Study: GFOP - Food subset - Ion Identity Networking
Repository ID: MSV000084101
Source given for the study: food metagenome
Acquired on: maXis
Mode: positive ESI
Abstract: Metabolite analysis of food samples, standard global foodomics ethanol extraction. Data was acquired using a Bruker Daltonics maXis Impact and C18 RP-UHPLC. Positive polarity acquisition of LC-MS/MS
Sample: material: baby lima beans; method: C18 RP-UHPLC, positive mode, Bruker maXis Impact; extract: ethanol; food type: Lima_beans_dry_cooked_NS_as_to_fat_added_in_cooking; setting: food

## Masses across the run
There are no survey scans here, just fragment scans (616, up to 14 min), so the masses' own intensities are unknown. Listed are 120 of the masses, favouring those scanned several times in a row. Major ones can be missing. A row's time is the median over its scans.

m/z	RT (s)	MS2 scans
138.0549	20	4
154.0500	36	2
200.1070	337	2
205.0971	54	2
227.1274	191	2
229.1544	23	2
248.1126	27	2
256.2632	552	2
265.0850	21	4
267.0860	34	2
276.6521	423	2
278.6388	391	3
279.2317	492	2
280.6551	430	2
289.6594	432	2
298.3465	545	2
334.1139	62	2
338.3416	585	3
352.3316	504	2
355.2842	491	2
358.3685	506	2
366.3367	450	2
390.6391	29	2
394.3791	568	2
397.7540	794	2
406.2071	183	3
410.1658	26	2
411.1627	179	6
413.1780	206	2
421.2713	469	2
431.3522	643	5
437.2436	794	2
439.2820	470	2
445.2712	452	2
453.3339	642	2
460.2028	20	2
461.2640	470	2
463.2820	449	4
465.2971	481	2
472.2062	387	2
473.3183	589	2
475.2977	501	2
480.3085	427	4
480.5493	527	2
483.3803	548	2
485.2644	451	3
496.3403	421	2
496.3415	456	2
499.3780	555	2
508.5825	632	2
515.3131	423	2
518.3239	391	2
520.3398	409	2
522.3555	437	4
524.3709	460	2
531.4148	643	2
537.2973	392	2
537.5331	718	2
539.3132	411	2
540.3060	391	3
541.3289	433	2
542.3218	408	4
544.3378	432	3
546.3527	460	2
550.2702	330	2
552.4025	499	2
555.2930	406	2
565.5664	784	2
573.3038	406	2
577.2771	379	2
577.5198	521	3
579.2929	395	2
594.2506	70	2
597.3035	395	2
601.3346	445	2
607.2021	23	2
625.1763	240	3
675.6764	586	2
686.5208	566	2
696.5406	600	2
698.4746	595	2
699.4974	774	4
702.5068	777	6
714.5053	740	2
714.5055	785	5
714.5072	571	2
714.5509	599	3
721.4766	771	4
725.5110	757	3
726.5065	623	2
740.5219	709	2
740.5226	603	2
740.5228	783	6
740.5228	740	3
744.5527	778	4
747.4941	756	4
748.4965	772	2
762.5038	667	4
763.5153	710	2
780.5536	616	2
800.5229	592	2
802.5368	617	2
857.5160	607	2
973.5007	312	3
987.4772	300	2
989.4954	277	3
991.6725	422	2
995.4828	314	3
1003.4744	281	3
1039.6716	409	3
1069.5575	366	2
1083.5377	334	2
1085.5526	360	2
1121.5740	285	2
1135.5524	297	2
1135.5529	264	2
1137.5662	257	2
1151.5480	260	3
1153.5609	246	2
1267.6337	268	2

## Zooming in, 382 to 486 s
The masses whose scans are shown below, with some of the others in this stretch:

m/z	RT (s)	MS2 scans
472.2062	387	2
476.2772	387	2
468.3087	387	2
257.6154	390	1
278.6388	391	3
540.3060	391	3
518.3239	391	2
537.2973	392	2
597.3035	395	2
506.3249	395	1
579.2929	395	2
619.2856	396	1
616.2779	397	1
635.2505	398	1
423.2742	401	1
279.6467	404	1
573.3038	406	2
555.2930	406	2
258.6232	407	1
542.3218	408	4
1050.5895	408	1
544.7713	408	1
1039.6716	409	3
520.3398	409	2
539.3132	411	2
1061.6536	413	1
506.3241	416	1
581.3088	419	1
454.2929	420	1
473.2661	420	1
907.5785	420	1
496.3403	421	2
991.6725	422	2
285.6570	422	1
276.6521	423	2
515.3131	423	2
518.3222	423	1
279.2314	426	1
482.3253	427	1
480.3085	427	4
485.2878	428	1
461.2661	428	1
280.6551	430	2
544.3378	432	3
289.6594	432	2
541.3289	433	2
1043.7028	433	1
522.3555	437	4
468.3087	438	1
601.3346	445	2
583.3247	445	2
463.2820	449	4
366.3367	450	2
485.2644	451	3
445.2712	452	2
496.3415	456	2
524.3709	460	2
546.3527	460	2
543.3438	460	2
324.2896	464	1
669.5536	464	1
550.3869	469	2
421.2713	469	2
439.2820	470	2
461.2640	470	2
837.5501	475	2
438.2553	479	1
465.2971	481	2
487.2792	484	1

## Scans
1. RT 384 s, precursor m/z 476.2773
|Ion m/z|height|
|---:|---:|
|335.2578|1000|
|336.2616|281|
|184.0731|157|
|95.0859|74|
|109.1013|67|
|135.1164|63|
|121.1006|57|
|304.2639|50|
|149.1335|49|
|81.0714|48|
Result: Ion formula C23H43NO7P+; adduct and structure open.
Assigned peaks:
335.2578 = C21H35O3+
304.2639 = C20H34NO+
184.0731 = C5H15NO4P+
149.1335 = C11H17+
135.1164 = C10H15+
121.1006 = C9H13+
109.1013 = C8H13+
95.0859 = C7H11+

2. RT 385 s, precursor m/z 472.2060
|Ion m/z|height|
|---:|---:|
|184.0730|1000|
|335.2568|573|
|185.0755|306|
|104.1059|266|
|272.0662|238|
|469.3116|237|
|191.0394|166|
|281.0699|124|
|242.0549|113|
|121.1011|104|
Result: Fragments with one fitting formula: 121.1011 C9H13+.

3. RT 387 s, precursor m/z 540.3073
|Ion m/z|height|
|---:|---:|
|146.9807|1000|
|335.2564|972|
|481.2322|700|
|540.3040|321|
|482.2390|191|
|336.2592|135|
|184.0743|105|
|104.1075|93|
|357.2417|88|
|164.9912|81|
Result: Ion formula C26H48NNaO7P+; adduct and structure open.
Assigned peaks:
540.3040 = precursor
482.2390 = C23H40NaO7P+•
481.2322 = C23H39NaO7P+ (loss of C3H9N)
335.2564 = C19H36NaO3+
104.1075 = C5H14NO+

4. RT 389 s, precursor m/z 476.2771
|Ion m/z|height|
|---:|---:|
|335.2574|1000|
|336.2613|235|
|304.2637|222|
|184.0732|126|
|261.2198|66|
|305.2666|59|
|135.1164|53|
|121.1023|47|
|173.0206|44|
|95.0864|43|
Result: Ion formula C23H43NO7P+; adduct and structure open.
Assigned peaks:
335.2574 = C21H35O3+
304.2637 = C20H34NO+
184.0732 = C5H15NO4P+
173.0206 = C3H10O6P+
135.1164 = C10H15+
121.1023 = C9H13+
95.0864 = C7H11+

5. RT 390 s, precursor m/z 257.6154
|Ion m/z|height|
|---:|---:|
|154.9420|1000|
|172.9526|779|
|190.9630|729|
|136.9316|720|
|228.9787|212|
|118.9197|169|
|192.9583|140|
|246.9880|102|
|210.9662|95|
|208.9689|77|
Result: Likely inorganic or metal-containing ion.

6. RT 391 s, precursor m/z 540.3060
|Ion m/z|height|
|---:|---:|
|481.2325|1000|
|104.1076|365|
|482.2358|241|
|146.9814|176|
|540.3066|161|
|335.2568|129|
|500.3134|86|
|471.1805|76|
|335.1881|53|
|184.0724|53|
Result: Ion C26H48NNaO7P+, likely [M+Na]+ of C26H48NO7P; structure open.
Assigned peaks:
481.2325 = C23H39NaO7P+ (loss of C3H9N)
335.2568 = C19H36NaO3+
146.9814 = C2H5NaO4P+
104.1076 = C5H14NO+

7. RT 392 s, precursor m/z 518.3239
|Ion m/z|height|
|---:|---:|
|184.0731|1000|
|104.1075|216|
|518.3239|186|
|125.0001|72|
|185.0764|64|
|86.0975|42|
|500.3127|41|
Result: Appears at about the same time as scan 6, and together they fit one molecule, C26H48NO7P, as [M+Na]+ there and [M+H]+ here. Lipid: LPC 18:3 (C26H48NO7P, [M+H]+).
Assigned peaks:
518.3239 = precursor
500.3127 = C26H47NO6P+ (loss of H2O)
184.0731 = C5H15NO4P+
125.0001 = C2H6O4P+
104.1075 = C5H14NO+
86.0975 = C5H12N+

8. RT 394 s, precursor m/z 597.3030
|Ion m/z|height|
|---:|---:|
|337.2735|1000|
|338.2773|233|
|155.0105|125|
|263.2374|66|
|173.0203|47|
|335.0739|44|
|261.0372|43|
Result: Tentatively the lipid LPI 18:2 (C27H49O12P, [M+H]+).
Assigned peaks:
337.2735 = C21H37O3+
335.0739 = C9H20O11P+
263.2374 = C18H31O+
261.0372 = C6H14O9P+
173.0203 = C3H10O6P+
155.0105 = C3H8O5P+

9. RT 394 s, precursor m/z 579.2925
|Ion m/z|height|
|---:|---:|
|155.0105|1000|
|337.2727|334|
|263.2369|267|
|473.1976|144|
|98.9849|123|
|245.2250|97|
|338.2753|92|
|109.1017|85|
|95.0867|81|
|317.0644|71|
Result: Appears at about the same time as scan 8, and the two masses fit one molecule, C27H49O12P, as [M+H]+ there and [M+H-H2O]+ here. That would make the ion C27H48O11P+.
Assigned peaks:
317.0644 = C9H18O10P+
263.2369 = C18H31O+
155.0105 = C3H8O5P+
109.1017 = C8H13+
98.9849 = H4O4P+

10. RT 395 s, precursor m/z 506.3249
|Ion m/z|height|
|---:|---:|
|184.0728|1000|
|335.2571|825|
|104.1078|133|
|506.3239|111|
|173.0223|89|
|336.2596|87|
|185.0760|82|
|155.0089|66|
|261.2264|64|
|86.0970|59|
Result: Lipid: LPC 17:2 (C25H48NO7P, [M+H]+).
Assigned peaks:
506.3239 = precursor
335.2571 = C21H35O3+
184.0728 = C5H15NO4P+
104.1078 = C5H14NO+
86.0970 = C5H12N+

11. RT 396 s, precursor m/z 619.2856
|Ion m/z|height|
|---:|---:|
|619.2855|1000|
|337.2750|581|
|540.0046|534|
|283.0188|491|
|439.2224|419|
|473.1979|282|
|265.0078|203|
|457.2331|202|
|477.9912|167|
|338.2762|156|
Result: Appears at about the same time as scan 8, and the two masses fit one molecule, C27H49O12P, as [M+H]+ there and [M+Na]+ here. Probably LPI 18:2, C27H49O12P, as [M+Na]+.
Assigned peaks:
619.2855 = precursor
457.2331 = C21H39NaO7P+
439.2224 = C21H37NaO6P+
337.2750 = C21H37O3+
283.0188 = C6H13NaO9P+
265.0078 = C6H11NaO8P+

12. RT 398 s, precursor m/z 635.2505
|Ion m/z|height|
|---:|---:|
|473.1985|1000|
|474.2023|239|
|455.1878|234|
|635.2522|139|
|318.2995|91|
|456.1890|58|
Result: Losses from the precursor: C6H10O5 to 473.1985, C6H12O6 to 455.1878.

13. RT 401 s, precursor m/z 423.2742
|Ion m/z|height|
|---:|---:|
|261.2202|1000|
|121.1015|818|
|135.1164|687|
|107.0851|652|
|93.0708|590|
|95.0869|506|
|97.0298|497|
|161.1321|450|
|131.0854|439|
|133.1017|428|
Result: Ion formula C24H39O6+; adduct and structure open.
Assigned peaks:
161.1321 = C12H17+
135.1164 = C10H15+
133.1017 = C10H13+
131.0854 = C10H11+
121.1015 = C9H13+
107.0851 = C8H11+
93.0708 = C7H9+

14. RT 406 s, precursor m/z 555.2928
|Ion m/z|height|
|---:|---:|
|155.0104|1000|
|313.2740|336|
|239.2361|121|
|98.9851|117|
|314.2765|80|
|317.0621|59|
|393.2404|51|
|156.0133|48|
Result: Probably LPI 16:0, C25H49O12P, as [M+H-H2O]+.
Assigned peaks:
393.2404 = C19H38O6P+
313.2740 = C19H37O3+
155.0104 = C3H8O5P+
98.9851 = H4O4P+

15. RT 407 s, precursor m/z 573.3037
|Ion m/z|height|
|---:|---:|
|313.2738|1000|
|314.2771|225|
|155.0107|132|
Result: Probably LPI 16:0, C25H49O12P, as [M+H]+.
Assigned peaks:
313.2738 = C19H37O3+
155.0107 = C3H8O5P+

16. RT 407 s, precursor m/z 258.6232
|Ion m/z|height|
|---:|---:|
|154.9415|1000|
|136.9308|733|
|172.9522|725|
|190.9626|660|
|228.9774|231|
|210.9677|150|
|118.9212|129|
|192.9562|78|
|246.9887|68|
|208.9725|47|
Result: Likely inorganic or metal-containing ion.

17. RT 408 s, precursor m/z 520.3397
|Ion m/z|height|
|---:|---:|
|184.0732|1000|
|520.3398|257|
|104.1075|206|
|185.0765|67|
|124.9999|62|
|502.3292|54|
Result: Lipid: LPC 18:2 (C26H50NO7P, [M+H]+). The chain is known only by its carbons and double bonds.
Assigned peaks:
520.3398 = precursor
502.3292 = C26H49NO6P+ (loss of H2O)
184.0732 = C5H15NO4P+
124.9999 = C2H6O4P+
104.1075 = C5H14NO+

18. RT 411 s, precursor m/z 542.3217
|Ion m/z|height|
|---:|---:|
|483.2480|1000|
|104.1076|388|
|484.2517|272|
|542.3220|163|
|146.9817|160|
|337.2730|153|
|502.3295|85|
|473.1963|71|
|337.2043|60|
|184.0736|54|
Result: Comes out with scan 17, and the two masses fit one molecule, C26H50NO7P, as [M+H]+ there and [M+Na]+ here. The ion is then C26H50NNaO7P+.
Assigned peaks:
542.3220 = precursor
502.3295 = C26H49NO6P+ (loss of HNaO)
483.2480 = C23H41NaO7P+ (loss of C3H9N)
337.2730 = C21H37O3+
146.9817 = C2H5NaO4P+
104.1076 = C5H14NO+

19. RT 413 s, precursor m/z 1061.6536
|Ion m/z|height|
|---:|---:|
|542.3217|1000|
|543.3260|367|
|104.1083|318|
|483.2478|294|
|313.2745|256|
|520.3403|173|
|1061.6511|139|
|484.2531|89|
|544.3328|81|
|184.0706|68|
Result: Appears at about the same time as scan 17, and together they fit one molecule, C26H50NO7P, as [M+H]+ there and [2M+Na]+ here. That would make the ion C52H100N2NaO14P2+.

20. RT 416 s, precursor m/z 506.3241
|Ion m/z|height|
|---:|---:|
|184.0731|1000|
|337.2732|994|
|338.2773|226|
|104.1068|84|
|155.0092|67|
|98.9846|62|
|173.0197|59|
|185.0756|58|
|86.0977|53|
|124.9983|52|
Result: LPC 17:2, C25H48NO7P, [M+H]+; lysophosphatidylcholine by its class-specific fragments.
Assigned peaks:
337.2732 = C21H37O3+
184.0731 = C5H15NO4P+
104.1068 = C5H14NO+
98.9846 = H4O4P+

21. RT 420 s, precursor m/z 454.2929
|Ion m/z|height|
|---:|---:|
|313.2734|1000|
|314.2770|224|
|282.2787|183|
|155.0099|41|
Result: Level 3: LPE 16:0 | C21H44NO7P | [M+H]+.
Assigned peaks:
313.2734 = C19H37O3+
282.2787 = C18H36NO+
155.0099 = C3H8O5P+

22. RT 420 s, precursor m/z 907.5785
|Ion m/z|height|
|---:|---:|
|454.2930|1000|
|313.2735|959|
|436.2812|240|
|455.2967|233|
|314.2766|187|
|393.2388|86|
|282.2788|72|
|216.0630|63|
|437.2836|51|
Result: Elutes with scan 21, and together they fit one molecule, C21H44NO7P, as [M+H]+ there and [2M+H]+ here. The ion is then C42H89N2O14P2+.
Assigned peaks:
454.2930 = C21H45NO7P+
436.2812 = C21H43NO6P+
393.2388 = C21H33N2O5+
313.2735 = C19H37O3+
282.2788 = C18H36NO+
216.0630 = C5H15NO6P+

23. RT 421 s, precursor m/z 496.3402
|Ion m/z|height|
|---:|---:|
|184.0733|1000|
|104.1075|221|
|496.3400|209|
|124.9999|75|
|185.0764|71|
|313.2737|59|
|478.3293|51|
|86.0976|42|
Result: LPC 16:0, C24H50NO7P, [M+H]+; lysophosphatidylcholine by its class-specific fragments.
Assigned peaks:
496.3400 = precursor
478.3293 = C24H49NO6P+ (loss of H2O)
313.2737 = C19H37O3+
184.0733 = C5H15NO4P+
124.9999 = C2H6O4P+
104.1075 = C5H14NO+

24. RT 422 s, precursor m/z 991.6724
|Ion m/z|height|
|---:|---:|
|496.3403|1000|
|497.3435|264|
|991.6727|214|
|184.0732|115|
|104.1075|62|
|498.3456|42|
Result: Elutes with scan 23, and together they fit one molecule, C24H50NO7P, as [M+H]+ there and [2M+H]+ here. That would make the ion C48H101N2O14P2+.
Assigned peaks:
991.6727 = precursor
496.3403 = C24H51NO7P+
184.0732 = C5H15NO4P+
104.1075 = C5H14NO+

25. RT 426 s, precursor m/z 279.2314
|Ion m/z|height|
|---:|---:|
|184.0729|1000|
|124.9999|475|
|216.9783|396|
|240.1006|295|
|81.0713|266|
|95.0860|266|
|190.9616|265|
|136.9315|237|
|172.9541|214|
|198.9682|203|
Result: Fragments with one fitting formula: 95.0860 C7H11+.

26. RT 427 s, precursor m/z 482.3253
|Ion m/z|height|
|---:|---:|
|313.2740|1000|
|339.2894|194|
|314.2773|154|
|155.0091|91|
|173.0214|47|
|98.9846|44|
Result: Ion formula C23H49NO7P+; adduct and structure open. Likely class: Glycerophospholipids.
Assigned peaks:
339.2894 = C21H39O3+
313.2740 = C19H37O3+
173.0214 = C3H10O6P+
98.9846 = H4O4P+

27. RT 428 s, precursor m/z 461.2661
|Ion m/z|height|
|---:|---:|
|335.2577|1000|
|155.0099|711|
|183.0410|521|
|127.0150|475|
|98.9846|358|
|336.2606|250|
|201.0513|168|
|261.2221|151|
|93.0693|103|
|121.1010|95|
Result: Tentatively CCC=CCC=CCC=CCCCCCCCC(=O)OCC(O)COP(=O)(O)OCC or a related isomer (C23H41O7P, [M+H]+).
Assigned peaks:
335.2577 = C21H35O3+
261.2221 = C18H29O+
183.0410 = C5H12O5P+
155.0099 = C3H8O5P+
127.0150 = C2H8O4P+
121.1010 = C9H13+
98.9846 = H4O4P+
93.0693 = C7H9+
Candidates for C23H41O7P [M+H]+, with the chance of each:
43% CCC=CCC=CCC=CCCCCCCCC(=O)OCC(O)COP(=O)(O)OCC
4% CCC=CCC=CCC=CCCCCCCCC(=O)OC(CO)COP(=O)(O)OCC (in silico)
53% something else

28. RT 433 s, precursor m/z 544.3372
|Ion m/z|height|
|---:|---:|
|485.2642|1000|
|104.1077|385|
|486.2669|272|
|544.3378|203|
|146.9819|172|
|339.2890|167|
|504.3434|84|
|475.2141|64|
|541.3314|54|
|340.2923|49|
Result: Ion C26H52NNaO7P+, likely [M+Na]+ of C26H52NO7P; structure open. Likely class: Glycerophospholipids.
Assigned peaks:
544.3378 = precursor
485.2642 = C23H43NaO7P+ (loss of C3H9N)
339.2890 = C21H39O3+
146.9819 = C2H5NaO4P+
104.1077 = C5H14NO+

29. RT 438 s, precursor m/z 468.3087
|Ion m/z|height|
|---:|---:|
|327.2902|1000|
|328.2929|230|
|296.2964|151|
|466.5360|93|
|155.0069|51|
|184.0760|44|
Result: Fragments are those of a lysophosphatidylethanolamine. Mass fits LPE 17:0, C22H46NO7P, as [M+H]+.
Assigned peaks:
327.2902 = C20H39O3+

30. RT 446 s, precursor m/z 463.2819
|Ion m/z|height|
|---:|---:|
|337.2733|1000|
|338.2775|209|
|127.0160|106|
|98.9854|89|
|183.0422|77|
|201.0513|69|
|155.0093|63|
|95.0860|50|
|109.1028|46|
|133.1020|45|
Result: Tentatively CCCCCC=CCC=CCCCCCCCC(=O)OCC(O)COP(=O)(O)OCC or a related isomer (C23H43O7P, [M+H]+). Likely class: Glycerophospholipids.
Assigned peaks:
337.2733 = C21H37O3+
183.0422 = C5H12O5P+
133.1020 = C10H13+
127.0160 = C2H8O4P+
95.0860 = C7H11+
Candidates for C23H43O7P [M+H]+, with the chance of each:
41% CCCCCC=CCC=CCCCCCCCC(=O)OCC(O)COP(=O)(O)OCC
5% CCCCCC=CCC=CCCCCCCCC(=O)OC(CO)COP(=O)(O)OCC (in silico)
54% something else

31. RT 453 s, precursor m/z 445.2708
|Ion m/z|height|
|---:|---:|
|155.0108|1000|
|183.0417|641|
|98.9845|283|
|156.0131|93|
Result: Elutes with scan 30, and together they fit one molecule, C23H43O7P, as [M+H]+ there and [M+H-H2O]+ here. That would make the ion C23H42O6P+.
Assigned peaks:
183.0417 = C5H12O5P+
155.0108 = C3H8O5P+
98.9845 = H4O4P+

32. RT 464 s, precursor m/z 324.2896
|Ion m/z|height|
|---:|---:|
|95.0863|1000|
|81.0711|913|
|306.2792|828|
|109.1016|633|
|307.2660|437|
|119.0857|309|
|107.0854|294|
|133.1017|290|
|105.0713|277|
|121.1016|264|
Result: Ion C20H38NO2+, likely [M+H]+ of C20H37NO2; structure open.
Assigned peaks:
306.2792 = C20H36NO+ (loss of H2O)
133.1017 = C10H13+
121.1016 = C9H13+
119.0857 = C9H11+
109.1016 = C8H13+
107.0854 = C8H11+
95.0863 = C7H11+

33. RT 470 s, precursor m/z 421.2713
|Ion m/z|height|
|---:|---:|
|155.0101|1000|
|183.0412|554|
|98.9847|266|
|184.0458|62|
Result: Ion formula probably C21H42O6P+.
Assigned peaks:
183.0412 = C5H12O5P+
155.0101 = C3H8O5P+
98.9847 = H4O4P+

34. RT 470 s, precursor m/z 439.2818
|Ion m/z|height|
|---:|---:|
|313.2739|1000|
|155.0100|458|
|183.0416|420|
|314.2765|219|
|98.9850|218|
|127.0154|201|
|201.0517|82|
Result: Tentatively CCCCCCCCCCCCCCCC(=O)OCC(O)COP(=O)(O)OCC or a related isomer (C21H43O7P, [M+H]+).
Assigned peaks:
313.2739 = C19H37O3+
201.0517 = C5H14O6P+
183.0416 = C5H12O5P+
155.0100 = C3H8O5P+
127.0154 = C2H8O4P+
98.9850 = H4O4P+

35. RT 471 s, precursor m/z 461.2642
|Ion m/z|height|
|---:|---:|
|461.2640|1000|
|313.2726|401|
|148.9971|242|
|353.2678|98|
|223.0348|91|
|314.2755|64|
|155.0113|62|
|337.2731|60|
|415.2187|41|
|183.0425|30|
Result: Comes out with scan 34, and together they fit one molecule, C21H43O7P, as [M+H]+ there and [M+Na]+ here. That would make the ion C21H43NaO7P+.

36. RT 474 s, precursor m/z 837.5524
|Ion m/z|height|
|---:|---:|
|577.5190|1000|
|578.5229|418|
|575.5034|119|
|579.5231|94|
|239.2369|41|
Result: Ion C43H82O13P+, likely [M+H]+ of C43H81O13P; structure open.
Assigned peaks:
577.5190 = C37H69O4+
575.5034 = C37H67O4+
239.2369 = C16H31O+

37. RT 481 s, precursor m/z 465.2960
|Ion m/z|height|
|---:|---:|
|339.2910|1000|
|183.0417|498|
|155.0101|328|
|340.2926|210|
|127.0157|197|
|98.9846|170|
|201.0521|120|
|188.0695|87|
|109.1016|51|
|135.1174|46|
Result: Ion C23H46O7P+, likely [M+H]+ of C23H45O7P; structure open.
Assigned peaks:
339.2910 = C21H39O3+
201.0521 = C5H14O6P+
183.0417 = C5H12O5P+
155.0101 = C3H8O5P+
135.1174 = C10H15+
127.0157 = C2H8O4P+
109.1016 = C8H13+
98.9846 = H4O4P+
Candidates for C23H45O7P [M+H]+, with the chance of each:
48% CCCCCCCCC=CCCCCCCCC(=O)OCC(O)COP(=O)(O)OCC
19% CCCCCCCCC=CCCCCCCCC(=O)OCC(O)COP(=O)(OC)OC
33% something else

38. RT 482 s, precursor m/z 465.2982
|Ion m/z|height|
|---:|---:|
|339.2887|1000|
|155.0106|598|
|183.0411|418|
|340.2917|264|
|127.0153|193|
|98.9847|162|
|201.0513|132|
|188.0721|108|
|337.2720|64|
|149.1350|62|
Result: Ion C23H46O7P+, likely [M+H]+ of C23H45O7P; structure open.
Assigned peaks:
339.2887 = C21H39O3+
183.0411 = C5H12O5P+
155.0106 = C3H8O5P+
127.0153 = C2H8O4P+
98.9847 = H4O4P+
Candidates for C23H45O7P [M+H]+, with the chance of each:
48% CCCCCCCCC=CCCCCCCCC(=O)OCC(O)COP(=O)(O)OCC
19% CCCCCCCCC=CCCCCCCCC(=O)OCC(O)COP(=O)(OC)OC
33% something else

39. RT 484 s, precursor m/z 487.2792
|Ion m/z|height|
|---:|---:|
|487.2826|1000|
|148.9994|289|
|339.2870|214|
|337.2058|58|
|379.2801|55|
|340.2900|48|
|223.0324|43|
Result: Appears at about the same time as scan 37, and together they fit one molecule, C23H45O7P, as [M+H]+ there and [M+Na]+ here. So this ion is probably C23H45NaO7P+.
Assigned peaks:
487.2826 = precursor
339.2870 = C19H40NaO3+
Candidates for C23H45O7P [M+Na]+, with the chance of each:
45% CCCCCCCCC=CCCCCCCCC(=O)OCC(O)COP(=O)(O)OCC
25% CCCCCCCCC=CCCCCCCCC(=O)OCC(O)COP(=O)(OC)OC
30% something else

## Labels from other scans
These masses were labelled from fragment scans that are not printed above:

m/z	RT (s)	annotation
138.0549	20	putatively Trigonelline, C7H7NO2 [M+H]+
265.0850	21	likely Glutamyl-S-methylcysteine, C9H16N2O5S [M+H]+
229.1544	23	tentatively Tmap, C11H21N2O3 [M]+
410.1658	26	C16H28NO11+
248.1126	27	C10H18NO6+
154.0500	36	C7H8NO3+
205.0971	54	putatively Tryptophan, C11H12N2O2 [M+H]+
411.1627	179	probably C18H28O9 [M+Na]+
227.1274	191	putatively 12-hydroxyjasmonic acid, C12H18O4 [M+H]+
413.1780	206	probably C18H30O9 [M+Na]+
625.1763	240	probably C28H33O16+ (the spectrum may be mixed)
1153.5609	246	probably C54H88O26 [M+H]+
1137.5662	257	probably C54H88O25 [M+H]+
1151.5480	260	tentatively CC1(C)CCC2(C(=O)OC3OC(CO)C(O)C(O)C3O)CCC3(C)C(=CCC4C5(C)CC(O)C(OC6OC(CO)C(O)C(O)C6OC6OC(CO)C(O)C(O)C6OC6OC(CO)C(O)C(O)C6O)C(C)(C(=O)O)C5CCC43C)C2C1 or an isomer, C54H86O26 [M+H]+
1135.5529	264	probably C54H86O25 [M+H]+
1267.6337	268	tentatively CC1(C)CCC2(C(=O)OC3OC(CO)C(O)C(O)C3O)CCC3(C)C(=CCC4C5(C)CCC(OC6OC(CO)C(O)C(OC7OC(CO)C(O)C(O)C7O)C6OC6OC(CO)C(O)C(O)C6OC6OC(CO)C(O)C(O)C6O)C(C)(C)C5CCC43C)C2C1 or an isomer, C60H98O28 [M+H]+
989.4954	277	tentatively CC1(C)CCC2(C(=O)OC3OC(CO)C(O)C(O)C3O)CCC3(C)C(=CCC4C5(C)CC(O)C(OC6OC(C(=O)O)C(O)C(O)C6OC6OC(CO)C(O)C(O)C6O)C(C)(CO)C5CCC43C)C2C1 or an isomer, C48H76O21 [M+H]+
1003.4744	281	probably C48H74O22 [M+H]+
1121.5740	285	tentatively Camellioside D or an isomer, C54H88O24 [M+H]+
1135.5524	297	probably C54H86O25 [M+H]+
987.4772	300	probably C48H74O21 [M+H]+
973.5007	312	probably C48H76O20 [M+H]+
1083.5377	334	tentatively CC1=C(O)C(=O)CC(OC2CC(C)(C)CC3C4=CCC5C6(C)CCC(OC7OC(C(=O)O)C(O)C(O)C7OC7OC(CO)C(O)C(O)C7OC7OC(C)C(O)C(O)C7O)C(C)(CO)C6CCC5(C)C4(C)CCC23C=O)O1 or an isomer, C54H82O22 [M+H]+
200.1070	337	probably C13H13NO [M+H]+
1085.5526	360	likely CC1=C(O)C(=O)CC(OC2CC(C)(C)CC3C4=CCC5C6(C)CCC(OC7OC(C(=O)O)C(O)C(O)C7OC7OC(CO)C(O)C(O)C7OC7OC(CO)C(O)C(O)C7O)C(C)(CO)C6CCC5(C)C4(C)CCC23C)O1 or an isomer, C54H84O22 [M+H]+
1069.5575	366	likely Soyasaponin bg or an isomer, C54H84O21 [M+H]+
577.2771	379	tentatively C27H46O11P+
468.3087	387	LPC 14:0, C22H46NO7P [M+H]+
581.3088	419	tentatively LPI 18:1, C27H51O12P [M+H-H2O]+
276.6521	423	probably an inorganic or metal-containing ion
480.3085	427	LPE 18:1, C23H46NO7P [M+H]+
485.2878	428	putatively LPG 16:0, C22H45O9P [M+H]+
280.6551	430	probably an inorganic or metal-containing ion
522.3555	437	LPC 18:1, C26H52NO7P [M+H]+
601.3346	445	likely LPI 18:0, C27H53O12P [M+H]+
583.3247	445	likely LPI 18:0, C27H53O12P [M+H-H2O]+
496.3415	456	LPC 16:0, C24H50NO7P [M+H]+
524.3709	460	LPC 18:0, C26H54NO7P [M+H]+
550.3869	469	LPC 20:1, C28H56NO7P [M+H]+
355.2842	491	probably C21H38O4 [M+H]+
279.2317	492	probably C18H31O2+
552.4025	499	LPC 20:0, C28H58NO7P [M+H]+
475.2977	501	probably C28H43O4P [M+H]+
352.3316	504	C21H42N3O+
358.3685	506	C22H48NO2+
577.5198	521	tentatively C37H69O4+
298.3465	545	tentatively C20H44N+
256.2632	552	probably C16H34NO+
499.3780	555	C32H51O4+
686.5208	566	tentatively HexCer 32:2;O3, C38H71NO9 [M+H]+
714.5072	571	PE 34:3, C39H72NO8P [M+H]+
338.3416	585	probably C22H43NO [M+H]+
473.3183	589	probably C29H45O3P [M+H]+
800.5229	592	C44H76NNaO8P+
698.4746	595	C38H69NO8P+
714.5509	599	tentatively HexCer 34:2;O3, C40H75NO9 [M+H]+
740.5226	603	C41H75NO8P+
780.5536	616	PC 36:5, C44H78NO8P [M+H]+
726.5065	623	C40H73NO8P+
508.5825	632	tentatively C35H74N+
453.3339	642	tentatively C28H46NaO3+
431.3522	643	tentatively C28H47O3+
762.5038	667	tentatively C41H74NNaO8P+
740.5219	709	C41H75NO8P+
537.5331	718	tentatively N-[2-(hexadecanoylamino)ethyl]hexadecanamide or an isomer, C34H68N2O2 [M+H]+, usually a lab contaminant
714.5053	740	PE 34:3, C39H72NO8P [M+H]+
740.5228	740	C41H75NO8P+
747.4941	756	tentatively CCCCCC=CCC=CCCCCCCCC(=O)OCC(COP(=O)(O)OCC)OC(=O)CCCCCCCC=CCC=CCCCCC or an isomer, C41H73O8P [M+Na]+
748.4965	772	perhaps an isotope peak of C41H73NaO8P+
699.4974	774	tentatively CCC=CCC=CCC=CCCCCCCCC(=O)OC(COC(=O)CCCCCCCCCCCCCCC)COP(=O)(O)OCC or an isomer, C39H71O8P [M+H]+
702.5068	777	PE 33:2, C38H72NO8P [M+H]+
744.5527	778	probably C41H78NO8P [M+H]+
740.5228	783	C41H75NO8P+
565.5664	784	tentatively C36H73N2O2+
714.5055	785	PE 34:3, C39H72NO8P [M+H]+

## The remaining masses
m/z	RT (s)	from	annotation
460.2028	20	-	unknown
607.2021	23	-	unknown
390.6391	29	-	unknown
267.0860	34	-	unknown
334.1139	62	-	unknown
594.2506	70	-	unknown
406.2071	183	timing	probably [M+NH4]+ of the molecule that gives 411.1627 (C18H28O9)
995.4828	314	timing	probably [M+Na]+ of the molecule that gives 973.5007 (C48H76O20)
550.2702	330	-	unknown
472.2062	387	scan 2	unknown
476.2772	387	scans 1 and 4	C23H43NO7P+
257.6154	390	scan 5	probably an inorganic or metal-containing ion
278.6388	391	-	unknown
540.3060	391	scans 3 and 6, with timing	probably [M+Na]+ of the molecule that gives 518.3239 (LPC 18:3)
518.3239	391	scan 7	LPC 18:3, C26H48NO7P [M+H]+
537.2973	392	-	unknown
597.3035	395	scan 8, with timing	probably [M+H]+ of the molecule that gives 619.2856 (likely LPI 18:2)
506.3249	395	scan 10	LPC 17:2, C25H48NO7P [M+H]+
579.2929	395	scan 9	tentatively C27H48O11P+
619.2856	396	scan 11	likely LPI 18:2, C27H49O12P [M+Na]+
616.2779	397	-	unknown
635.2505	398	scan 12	unknown
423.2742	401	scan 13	C24H39O6+
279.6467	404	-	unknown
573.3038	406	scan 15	likely LPI 16:0, C25H49O12P [M+H]+
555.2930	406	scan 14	likely LPI 16:0, C25H49O12P [M+H-H2O]+
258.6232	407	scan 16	probably an inorganic or metal-containing ion
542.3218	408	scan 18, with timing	probably [M+Na]+ of the molecule that gives 520.3398 (LPC 18:2)
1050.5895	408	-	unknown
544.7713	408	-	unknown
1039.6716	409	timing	probably [2M+H]+ of the molecule that gives 520.3398 (LPC 18:2)
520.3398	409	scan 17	LPC 18:2, C26H50NO7P [M+H]+
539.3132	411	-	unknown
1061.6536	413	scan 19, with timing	probably [2M+Na]+ of the molecule that gives 520.3398 (LPC 18:2)
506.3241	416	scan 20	LPC 17:2, C25H48NO7P [M+H]+
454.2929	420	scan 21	LPE 16:0, C21H44NO7P [M+H]+
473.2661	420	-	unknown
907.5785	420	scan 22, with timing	probably [2M+H]+ of the molecule that gives 454.2929 (LPE 16:0)
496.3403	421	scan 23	LPC 16:0, C24H50NO7P [M+H]+
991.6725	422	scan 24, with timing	probably [2M+H]+ of the molecule that gives 496.3403 (LPC 16:0)
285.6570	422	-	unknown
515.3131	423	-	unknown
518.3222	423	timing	probably [M+Na]+ of the molecule that gives 496.3403 (LPC 16:0)
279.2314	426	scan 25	unknown
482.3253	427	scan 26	C23H49NO7P+
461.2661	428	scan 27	tentatively CCC=CCC=CCC=CCCCCCCCC(=O)OCC(O)COP(=O)(O)OCC or an isomer, C23H41O7P [M+H]+
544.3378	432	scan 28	probably C26H52NO7P [M+Na]+
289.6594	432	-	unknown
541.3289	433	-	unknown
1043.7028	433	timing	probably [2M+H]+ of the molecule that gives 522.3555 (LPC 18:1)
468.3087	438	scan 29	LPE 17:0, C22H46NO7P [M+H]+
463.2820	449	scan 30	tentatively CCCCCC=CCC=CCCCCCCCC(=O)OCC(O)COP(=O)(O)OCC or an isomer, C23H43O7P [M+H]+
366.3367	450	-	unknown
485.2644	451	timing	probably [M+Na]+ of the molecule that gives 463.2820 (tentatively CCCCCC=CCC=CCCCCCCCC(=O)OCC(O)COP(=O)(O)OCC or an isomer)
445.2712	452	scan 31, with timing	probably [M+H-H2O]+ of the molecule that gives 463.2820 (tentatively CCCCCC=CCC=CCCCCCCCC(=O)OCC(O)COP(=O)(O)OCC or an isomer)
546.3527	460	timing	probably [M+Na]+ of the molecule that gives 524.3709 (LPC 18:0)
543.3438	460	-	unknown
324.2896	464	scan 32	probably C20H37NO2 [M+H]+
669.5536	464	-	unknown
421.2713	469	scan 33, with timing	probably [M+H-H2O]+ of the molecule that gives 439.2820 (tentatively CCCCCCCCCCCCCCCC(=O)OCC(O)COP(=O)(O)OCC or an isomer)
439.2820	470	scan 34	tentatively CCCCCCCCCCCCCCCC(=O)OCC(O)COP(=O)(O)OCC or an isomer, C21H43O7P [M+H]+
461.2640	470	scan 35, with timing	probably [M+Na]+ of the molecule that gives 439.2820 (tentatively CCCCCCCCCCCCCCCC(=O)OCC(O)COP(=O)(O)OCC or an isomer)
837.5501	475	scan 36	probably C43H81O13P [M+H]+
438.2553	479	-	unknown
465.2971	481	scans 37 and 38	probably C23H45O7P [M+H]+
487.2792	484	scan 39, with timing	probably [M+Na]+ of the molecule that gives 465.2971 (C23H45O7P)
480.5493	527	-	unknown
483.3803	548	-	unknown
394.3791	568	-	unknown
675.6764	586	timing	probably [2M+H]+ of the molecule that gives 338.3416 (C22H43NO)
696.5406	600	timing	probably [M+H-H2O]+ of the molecule that gives 714.5509 (tentatively HexCer 34:2;O3)
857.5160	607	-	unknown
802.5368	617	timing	probably [M+Na]+ of the molecule that gives 780.5536 (PC 36:5)
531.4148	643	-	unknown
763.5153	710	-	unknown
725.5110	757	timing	probably [M+H]+ of the molecule that gives 747.4941 (C41H73O8P)
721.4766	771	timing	probably [M+Na]+ of the molecule that gives 699.4974 (C39H71O8P)
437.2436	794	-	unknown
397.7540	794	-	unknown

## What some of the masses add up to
- At 179 s, 2 masses probably come from one molecule, C18H28O9: 411.1627 [M+Na]+ and 406.2071 [M+NH4]+.
- At 312 s, 2 masses probably come from one molecule, C48H76O20: 973.5007 [M+H]+ and 995.4828 [M+Na]+.
- At 391 s, 2 masses probably come from one molecule, LPC 18:3 (C26H48NO7P): 518.3239 [M+H]+ and 540.3060 [M+Na]+.
- At 396 s, 2 masses probably come from one molecule, likely LPI 18:2 (C27H49O12P): 619.2856 [M+Na]+ and 597.3035 [M+H]+.
- At 409 s, 4 masses probably come from one molecule, LPC 18:2 (C26H50NO7P): 520.3398 [M+H]+, 542.3218 [M+Na]+, 1039.6716 [2M+H]+ and 1061.6536 [2M+Na]+.
- At 420 s, 2 masses probably come from one molecule, LPE 16:0 (C21H44NO7P): 454.2929 [M+H]+ and 907.5785 [2M+H]+.
- At 421 s, 3 masses probably come from one molecule, LPC 16:0 (C24H50NO7P): 496.3403 [M+H]+, 518.3222 [M+Na]+ and 991.6725 [2M+H]+.
- At 437 s, 2 masses probably come from one molecule, LPC 18:1 (C26H52NO7P): 522.3555 [M+H]+ and 1043.7028 [2M+H]+.
- At 449 s, 3 masses probably come from one molecule, tentatively CCCCCC=CCC=CCCCCCCCC(=O)OCC(O)COP(=O)(O)OCC or an isomer (C23H43O7P): 463.2820 [M+H]+, 485.2644 [M+Na]+ and 445.2712 [M+H-H2O]+.
- At 460 s, 2 masses probably come from one molecule, LPC 18:0 (C26H54NO7P): 524.3709 [M+H]+ and 546.3527 [M+Na]+.
- At 470 s, 3 masses probably come from one molecule, tentatively CCCCCCCCCCCCCCCC(=O)OCC(O)COP(=O)(O)OCC or an isomer (C21H43O7P): 439.2820 [M+H]+, 461.2640 [M+Na]+ and 421.2713 [M+H-H2O]+.
- At 481 s, 2 masses probably come from one molecule, C23H45O7P: 465.2971 [M+H]+ and 487.2792 [M+Na]+.
- At 585 s, 2 masses probably come from one molecule, C22H43NO: 338.3416 [M+H]+ and 675.6764 [2M+H]+.
- At 599 s, 2 masses probably come from one molecule, tentatively HexCer 34:2;O3 (C40H75NO9): 714.5509 [M+H]+ and 696.5406 [M+H-H2O]+.
- At 616 s, 2 masses probably come from one molecule, PC 36:5 (C44H78NO8P): 780.5536 [M+H]+ and 802.5368 [M+Na]+.
- At 756 s, 2 masses probably come from one molecule, tentatively CCCCCC=CCC=CCCCCCCCC(=O)OCC(COP(=O)(O)OCC)OC(=O)CCCCCCCC=CCC=CCCCCC or an isomer (C41H73O8P): 747.4941 [M+Na]+ and 725.5110 [M+H]+.
- At 774 s, 2 masses probably come from one molecule, tentatively CCC=CCC=CCC=CCCCCCCCC(=O)OC(COC(=O)CCCCCCCCCCCCCCC)COP(=O)(O)OCC or an isomer (C39H71O8P): 699.4974 [M+H]+ and 721.4766 [M+Na]+.